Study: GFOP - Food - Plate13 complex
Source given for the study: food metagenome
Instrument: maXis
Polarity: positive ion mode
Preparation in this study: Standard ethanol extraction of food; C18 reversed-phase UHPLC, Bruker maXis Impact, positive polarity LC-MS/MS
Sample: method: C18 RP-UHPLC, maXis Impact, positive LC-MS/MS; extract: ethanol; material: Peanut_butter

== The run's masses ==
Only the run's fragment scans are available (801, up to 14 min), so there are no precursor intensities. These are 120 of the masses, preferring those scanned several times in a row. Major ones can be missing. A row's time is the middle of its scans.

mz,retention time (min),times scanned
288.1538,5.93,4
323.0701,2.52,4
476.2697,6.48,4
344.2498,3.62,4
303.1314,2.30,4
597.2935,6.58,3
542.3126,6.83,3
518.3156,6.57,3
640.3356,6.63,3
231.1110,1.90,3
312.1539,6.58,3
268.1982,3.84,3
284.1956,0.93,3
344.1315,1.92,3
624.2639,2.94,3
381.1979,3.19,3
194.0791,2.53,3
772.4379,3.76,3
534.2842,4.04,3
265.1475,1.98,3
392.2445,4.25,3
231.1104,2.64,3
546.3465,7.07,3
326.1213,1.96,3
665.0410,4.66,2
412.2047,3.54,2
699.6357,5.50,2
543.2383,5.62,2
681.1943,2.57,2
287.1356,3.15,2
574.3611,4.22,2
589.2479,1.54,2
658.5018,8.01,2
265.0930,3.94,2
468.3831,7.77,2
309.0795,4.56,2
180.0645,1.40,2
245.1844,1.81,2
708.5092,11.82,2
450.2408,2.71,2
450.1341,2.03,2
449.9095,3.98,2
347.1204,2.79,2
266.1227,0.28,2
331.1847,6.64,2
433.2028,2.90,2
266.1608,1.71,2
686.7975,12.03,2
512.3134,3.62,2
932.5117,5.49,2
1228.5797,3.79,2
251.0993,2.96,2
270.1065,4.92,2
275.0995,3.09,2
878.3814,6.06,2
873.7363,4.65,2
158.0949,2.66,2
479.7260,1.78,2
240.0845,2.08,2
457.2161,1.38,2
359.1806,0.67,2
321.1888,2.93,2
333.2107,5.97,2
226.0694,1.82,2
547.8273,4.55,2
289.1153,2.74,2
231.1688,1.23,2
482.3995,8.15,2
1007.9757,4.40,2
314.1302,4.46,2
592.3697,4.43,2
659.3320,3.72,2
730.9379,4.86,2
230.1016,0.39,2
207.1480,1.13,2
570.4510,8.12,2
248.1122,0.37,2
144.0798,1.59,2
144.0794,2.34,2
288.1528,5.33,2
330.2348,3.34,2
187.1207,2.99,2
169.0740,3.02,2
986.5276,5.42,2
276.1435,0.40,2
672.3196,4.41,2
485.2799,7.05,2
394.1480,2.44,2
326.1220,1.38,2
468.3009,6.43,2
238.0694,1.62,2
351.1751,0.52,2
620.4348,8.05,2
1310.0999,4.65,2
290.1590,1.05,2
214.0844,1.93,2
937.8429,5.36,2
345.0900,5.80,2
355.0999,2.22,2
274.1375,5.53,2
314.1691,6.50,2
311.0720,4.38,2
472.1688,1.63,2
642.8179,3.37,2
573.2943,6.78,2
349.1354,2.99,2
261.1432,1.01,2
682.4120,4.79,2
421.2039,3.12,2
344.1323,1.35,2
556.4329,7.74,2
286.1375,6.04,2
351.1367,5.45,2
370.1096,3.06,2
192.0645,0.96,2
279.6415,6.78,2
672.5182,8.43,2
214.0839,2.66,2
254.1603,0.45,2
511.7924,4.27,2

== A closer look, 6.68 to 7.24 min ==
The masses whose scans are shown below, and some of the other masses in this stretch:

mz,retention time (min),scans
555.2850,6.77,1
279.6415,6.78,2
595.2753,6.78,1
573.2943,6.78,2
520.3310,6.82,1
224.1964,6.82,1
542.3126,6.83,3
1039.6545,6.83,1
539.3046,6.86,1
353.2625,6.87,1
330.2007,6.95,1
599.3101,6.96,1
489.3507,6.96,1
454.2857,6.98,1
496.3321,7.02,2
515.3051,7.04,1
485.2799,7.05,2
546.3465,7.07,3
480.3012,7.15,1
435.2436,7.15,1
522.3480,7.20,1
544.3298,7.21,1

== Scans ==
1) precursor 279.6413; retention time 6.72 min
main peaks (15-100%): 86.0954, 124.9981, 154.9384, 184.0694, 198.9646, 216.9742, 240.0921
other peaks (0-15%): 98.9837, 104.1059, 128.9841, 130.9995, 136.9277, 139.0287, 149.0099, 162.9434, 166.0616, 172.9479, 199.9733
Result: No confident match or formula.

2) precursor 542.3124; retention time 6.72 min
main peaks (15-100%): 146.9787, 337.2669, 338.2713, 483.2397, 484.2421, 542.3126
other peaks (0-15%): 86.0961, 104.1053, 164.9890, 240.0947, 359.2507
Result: Best ion formula, uncertain: C26H50NNaO7P+.

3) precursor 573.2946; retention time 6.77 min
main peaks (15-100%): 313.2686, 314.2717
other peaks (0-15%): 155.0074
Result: Probably LPI 16:0, C25H49O12P, as [M+H]+. Estimated probability 0.74.
Fragment ions:
- 313.2686 C19H37O3+

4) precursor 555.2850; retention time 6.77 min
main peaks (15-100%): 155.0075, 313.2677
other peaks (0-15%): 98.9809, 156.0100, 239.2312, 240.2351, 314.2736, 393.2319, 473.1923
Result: Best ion formula, uncertain: C25H48O11P+. A better scan would help confirm this. Some main peaks are unassigned, so the spectrum may be mixed.

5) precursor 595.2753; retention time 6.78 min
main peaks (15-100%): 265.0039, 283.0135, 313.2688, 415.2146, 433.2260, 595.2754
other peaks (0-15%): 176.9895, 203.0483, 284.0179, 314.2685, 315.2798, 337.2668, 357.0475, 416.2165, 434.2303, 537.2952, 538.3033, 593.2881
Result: Comes out with scan 3, and the two masses fit one molecule, C25H49O12P, as [M+H]+ there and [M+Na]+ here. Probably LPI 16:0, C25H49O12P, as [M+Na]+.

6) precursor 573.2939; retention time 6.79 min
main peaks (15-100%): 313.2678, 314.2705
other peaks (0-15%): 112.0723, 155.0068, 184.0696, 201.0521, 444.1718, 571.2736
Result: Composition C25H50O12P+; not identified further.

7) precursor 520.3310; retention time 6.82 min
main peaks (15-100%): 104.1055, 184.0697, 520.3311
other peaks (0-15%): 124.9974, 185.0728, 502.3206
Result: Composition C26H51NO7P+; not identified further.

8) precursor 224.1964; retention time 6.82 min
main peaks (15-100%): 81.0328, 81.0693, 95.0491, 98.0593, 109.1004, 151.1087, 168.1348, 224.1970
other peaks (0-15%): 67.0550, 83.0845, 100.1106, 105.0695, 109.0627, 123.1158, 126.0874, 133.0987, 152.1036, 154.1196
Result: Precursor loses C4H8 to 168.1348. Low-mass fragments fit 100.1106 C6H14N+.

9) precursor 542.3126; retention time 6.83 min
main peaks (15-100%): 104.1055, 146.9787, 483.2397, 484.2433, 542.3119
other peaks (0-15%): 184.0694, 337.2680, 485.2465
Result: Composition C26H50NNaO7P+; not identified further.

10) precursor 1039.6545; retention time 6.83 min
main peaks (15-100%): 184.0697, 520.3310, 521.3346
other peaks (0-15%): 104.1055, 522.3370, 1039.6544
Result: Best ion formula, uncertain: C52H101N2O14P2+. A better scan would help confirm this. Some main peaks are unassigned, so the spectrum may be mixed.

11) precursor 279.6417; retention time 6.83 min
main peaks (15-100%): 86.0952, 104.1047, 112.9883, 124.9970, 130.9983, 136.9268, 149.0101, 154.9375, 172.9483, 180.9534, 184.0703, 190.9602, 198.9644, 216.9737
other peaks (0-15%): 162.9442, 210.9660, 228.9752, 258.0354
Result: Unassigned.

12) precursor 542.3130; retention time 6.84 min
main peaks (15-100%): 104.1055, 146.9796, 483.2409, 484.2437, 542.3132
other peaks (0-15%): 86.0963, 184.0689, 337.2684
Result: Ion C26H50NNaO7P+, likely [M+Na]+ of C26H50NO7P; structure open. Estimated probability 0.99. Class: Glycerophospholipids.
Fragment ions:
- 542.3132 precursor
- 483.2409 C23H41NaO7P+
- 104.1055 C5H14NO+
- 86.0963 C5H12N+

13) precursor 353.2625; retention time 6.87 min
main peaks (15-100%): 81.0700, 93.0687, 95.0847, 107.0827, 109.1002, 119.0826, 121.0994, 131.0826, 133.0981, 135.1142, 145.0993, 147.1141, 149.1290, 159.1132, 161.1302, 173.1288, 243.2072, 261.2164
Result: Composition C21H37O4+; not identified further. A better scan would help confirm this. Some main peaks are unassigned, so the spectrum may be mixed.

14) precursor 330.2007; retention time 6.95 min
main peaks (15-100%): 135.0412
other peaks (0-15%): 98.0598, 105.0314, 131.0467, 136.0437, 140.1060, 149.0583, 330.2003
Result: Composition C20H28NO3+; not identified further. Some main peaks are unassigned, so the spectrum may be mixed.

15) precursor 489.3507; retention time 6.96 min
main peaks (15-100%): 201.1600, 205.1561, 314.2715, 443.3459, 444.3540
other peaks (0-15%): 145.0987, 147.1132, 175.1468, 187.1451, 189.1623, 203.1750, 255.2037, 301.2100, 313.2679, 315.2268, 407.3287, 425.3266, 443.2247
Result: Ion C30H49O5+, likely [M+H]+ of C30H48O5; structure open. Estimated probability 0.81.
Fragment ions:
- 443.3459 C29H47O3+
- 425.3266 C25H45O5+
- 407.3287 C29H43O+
- 315.2268 C21H31O2+
- 205.1561 C14H21O+
- 189.1623 C14H21+
- 187.1451 C14H19+
- 175.1468 C13H19+
- 145.0987 C11H13+
Possible structures for C30H48O5 [M+H]+ (probability):
- euscaphic acid, CC1CCC2(C(=O)O)CCC3(C)C(=CCC4C5(C)CC(O)C(O)C(C)(C)C5CCC43C)C2C1(C)O: 0.33
- none of these: 0.67

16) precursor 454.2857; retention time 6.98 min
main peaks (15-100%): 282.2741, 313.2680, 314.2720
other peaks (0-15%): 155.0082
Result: Composition C21H45NO7P+; not identified further. A better scan would help confirm this.

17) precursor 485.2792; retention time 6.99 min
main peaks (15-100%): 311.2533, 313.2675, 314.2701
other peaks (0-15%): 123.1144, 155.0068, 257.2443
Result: Probably LPG 16:0, C22H45O9P, as [M+H]+. Estimated probability 0.86.
Fragment ions:
- 311.2533 C19H35O3+
- 257.2443 C16H33O2+
- 123.1144 C9H15+

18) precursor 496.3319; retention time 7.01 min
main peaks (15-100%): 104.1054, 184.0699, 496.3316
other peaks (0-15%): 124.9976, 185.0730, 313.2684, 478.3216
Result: Composition C24H51NO7P+; not identified further.

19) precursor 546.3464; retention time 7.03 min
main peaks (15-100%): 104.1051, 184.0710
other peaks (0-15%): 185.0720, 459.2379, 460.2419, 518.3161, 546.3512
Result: Ion C28H53NO7P+, likely [M+H]+ of C28H52NO7P; structure open. Estimated probability 0.79. Class: Glycerophospholipids.
Fragment ions:
- 546.3512 precursor
- 518.3161 C26H49NO7P+
- 460.2419 C22H39NO7P+
- 184.0710 C5H15NO4P+
- 104.1051 C5H14NO+

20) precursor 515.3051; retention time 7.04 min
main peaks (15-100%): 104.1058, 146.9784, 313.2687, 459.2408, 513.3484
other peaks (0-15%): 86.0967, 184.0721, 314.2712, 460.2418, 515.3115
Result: Precursor loses C4H8 to 459.2408. Low-mass fragments fit 104.1058 C5H14NO+, 86.0967 C5H12N+. Possible markers: 104.1058 (choline).

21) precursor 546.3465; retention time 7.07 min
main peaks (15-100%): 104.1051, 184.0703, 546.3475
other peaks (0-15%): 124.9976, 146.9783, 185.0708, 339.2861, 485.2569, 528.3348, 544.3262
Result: Probably LPC 20:3, C28H52NO7P, as [M+H]+. Estimated probability 0.72.
Fragment ions:
- 546.3475 precursor
- 339.2861 C21H39O3+
- 184.0703 C5H15NO4P+
- 124.9976 C2H6O4P+
- 104.1051 C5H14NO+

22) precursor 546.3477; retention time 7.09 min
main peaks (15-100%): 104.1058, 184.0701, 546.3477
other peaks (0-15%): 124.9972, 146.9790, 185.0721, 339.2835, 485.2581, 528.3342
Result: Probably LPC 20:3, C28H52NO7P, as [M+H]+. Estimated probability 0.73.
Fragment ions:
- 546.3477 precursor
- 104.1058 C5H14NO+

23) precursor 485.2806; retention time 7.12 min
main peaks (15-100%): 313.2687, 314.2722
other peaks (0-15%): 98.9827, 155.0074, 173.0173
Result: Probably LPG 16:0, C22H45O9P, as [M+H]+. Estimated probability 0.89.
Fragment ions:
- 313.2687 C19H37O3+
- 98.9827 H4O4P+

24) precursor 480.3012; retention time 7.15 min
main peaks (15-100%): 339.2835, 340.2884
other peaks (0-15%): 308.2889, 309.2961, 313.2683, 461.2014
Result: Composition C23H47NO7P+; not identified further. A better scan would help confirm this.

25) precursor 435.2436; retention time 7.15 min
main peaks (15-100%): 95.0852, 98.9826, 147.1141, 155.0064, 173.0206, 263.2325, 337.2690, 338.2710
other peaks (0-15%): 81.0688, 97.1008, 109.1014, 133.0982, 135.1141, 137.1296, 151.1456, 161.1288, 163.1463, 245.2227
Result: Probably LPA 18:2, C21H39O7P, as [M+H]+. A better scan would help confirm this. Estimated probability 0.78.
Fragment ions:
- 337.2690 C21H37O3+
- 245.2227 C18H29+
- 163.1463 C12H19+
- 151.1456 C11H19+
- 109.1014 C8H13+
- 98.9826 H4O4P+
- 97.1008 C7H13+
- 95.0852 C7H11+
- 81.0688 C6H9+

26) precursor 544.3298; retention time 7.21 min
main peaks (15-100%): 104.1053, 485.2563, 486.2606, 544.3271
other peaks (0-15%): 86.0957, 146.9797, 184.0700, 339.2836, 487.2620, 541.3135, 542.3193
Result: Ion C26H52NNaO7P+, likely [M+Na]+ of C26H52NO7P; structure open. Estimated probability 0.87. Class: Glycerophospholipids. A better scan would help confirm this.
Fragment ions:
- 485.2563 C23H43NaO7P+
- 339.2836 C19H40NaO3+
- 146.9797 C2H5NaO4P+
- 104.1053 C5H14NO+
- 86.0957 C5H12N+

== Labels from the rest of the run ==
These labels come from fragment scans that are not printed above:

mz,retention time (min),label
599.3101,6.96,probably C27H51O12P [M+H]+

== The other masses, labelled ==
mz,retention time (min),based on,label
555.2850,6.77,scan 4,tentatively C25H48O11P+ (the spectrum may be mixed)
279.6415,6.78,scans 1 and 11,not assigned
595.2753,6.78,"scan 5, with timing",probably [M+Na]+ of the molecule that gives 573.2943 (likely LPI 16:0)
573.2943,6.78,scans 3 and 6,"likely LPI 16:0, C25H49O12P [M+H]+"
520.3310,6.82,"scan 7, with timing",probably [M+H]+ of the molecule that gives 542.3126 (C26H50NO7P)
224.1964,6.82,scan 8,not assigned
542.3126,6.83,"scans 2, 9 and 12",probably C26H50NO7P [M+Na]+
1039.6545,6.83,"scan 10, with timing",probably [2M+H]+ of the molecule that gives 542.3126 (C26H50NO7P)
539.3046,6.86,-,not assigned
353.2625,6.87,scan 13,probably C21H37O4+ (the spectrum may be mixed)
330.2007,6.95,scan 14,probably C20H28NO3+ (the spectrum may be mixed)
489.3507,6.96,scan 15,probably C30H48O5 [M+H]+
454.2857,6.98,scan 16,probably C21H45NO7P+
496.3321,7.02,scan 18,probably C24H51NO7P+
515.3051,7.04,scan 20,not assigned
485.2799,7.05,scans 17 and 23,"likely LPG 16:0, C22H45O9P [M+H]+"
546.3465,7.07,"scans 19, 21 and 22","likely LPC 20:3, C28H52NO7P [M+H]+"
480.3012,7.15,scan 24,probably C23H47NO7P+
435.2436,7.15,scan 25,"likely LPA 18:2, C21H39O7P [M+H]+"
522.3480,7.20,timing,probably [M+H]+ of the molecule that gives 544.3298 (C26H52NO7P)
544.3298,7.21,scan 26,probably C26H52NO7P [M+Na]+

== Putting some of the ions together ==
- At 6.78 min, 2 masses probably come from one molecule, likely LPI 16:0 (C25H49O12P): 573.2943 [M+H]+ and 595.2753 [M+Na]+.
- At 6.83 min, 3 masses probably come from one molecule, C26H50NO7P: 542.3126 [M+Na]+, 520.3310 [M+H]+ and 1039.6545 [2M+H]+.
- At 7.21 min, 2 masses probably come from one molecule, C26H52NO7P: 544.3298 [M+Na]+ and 522.3480 [M+H]+.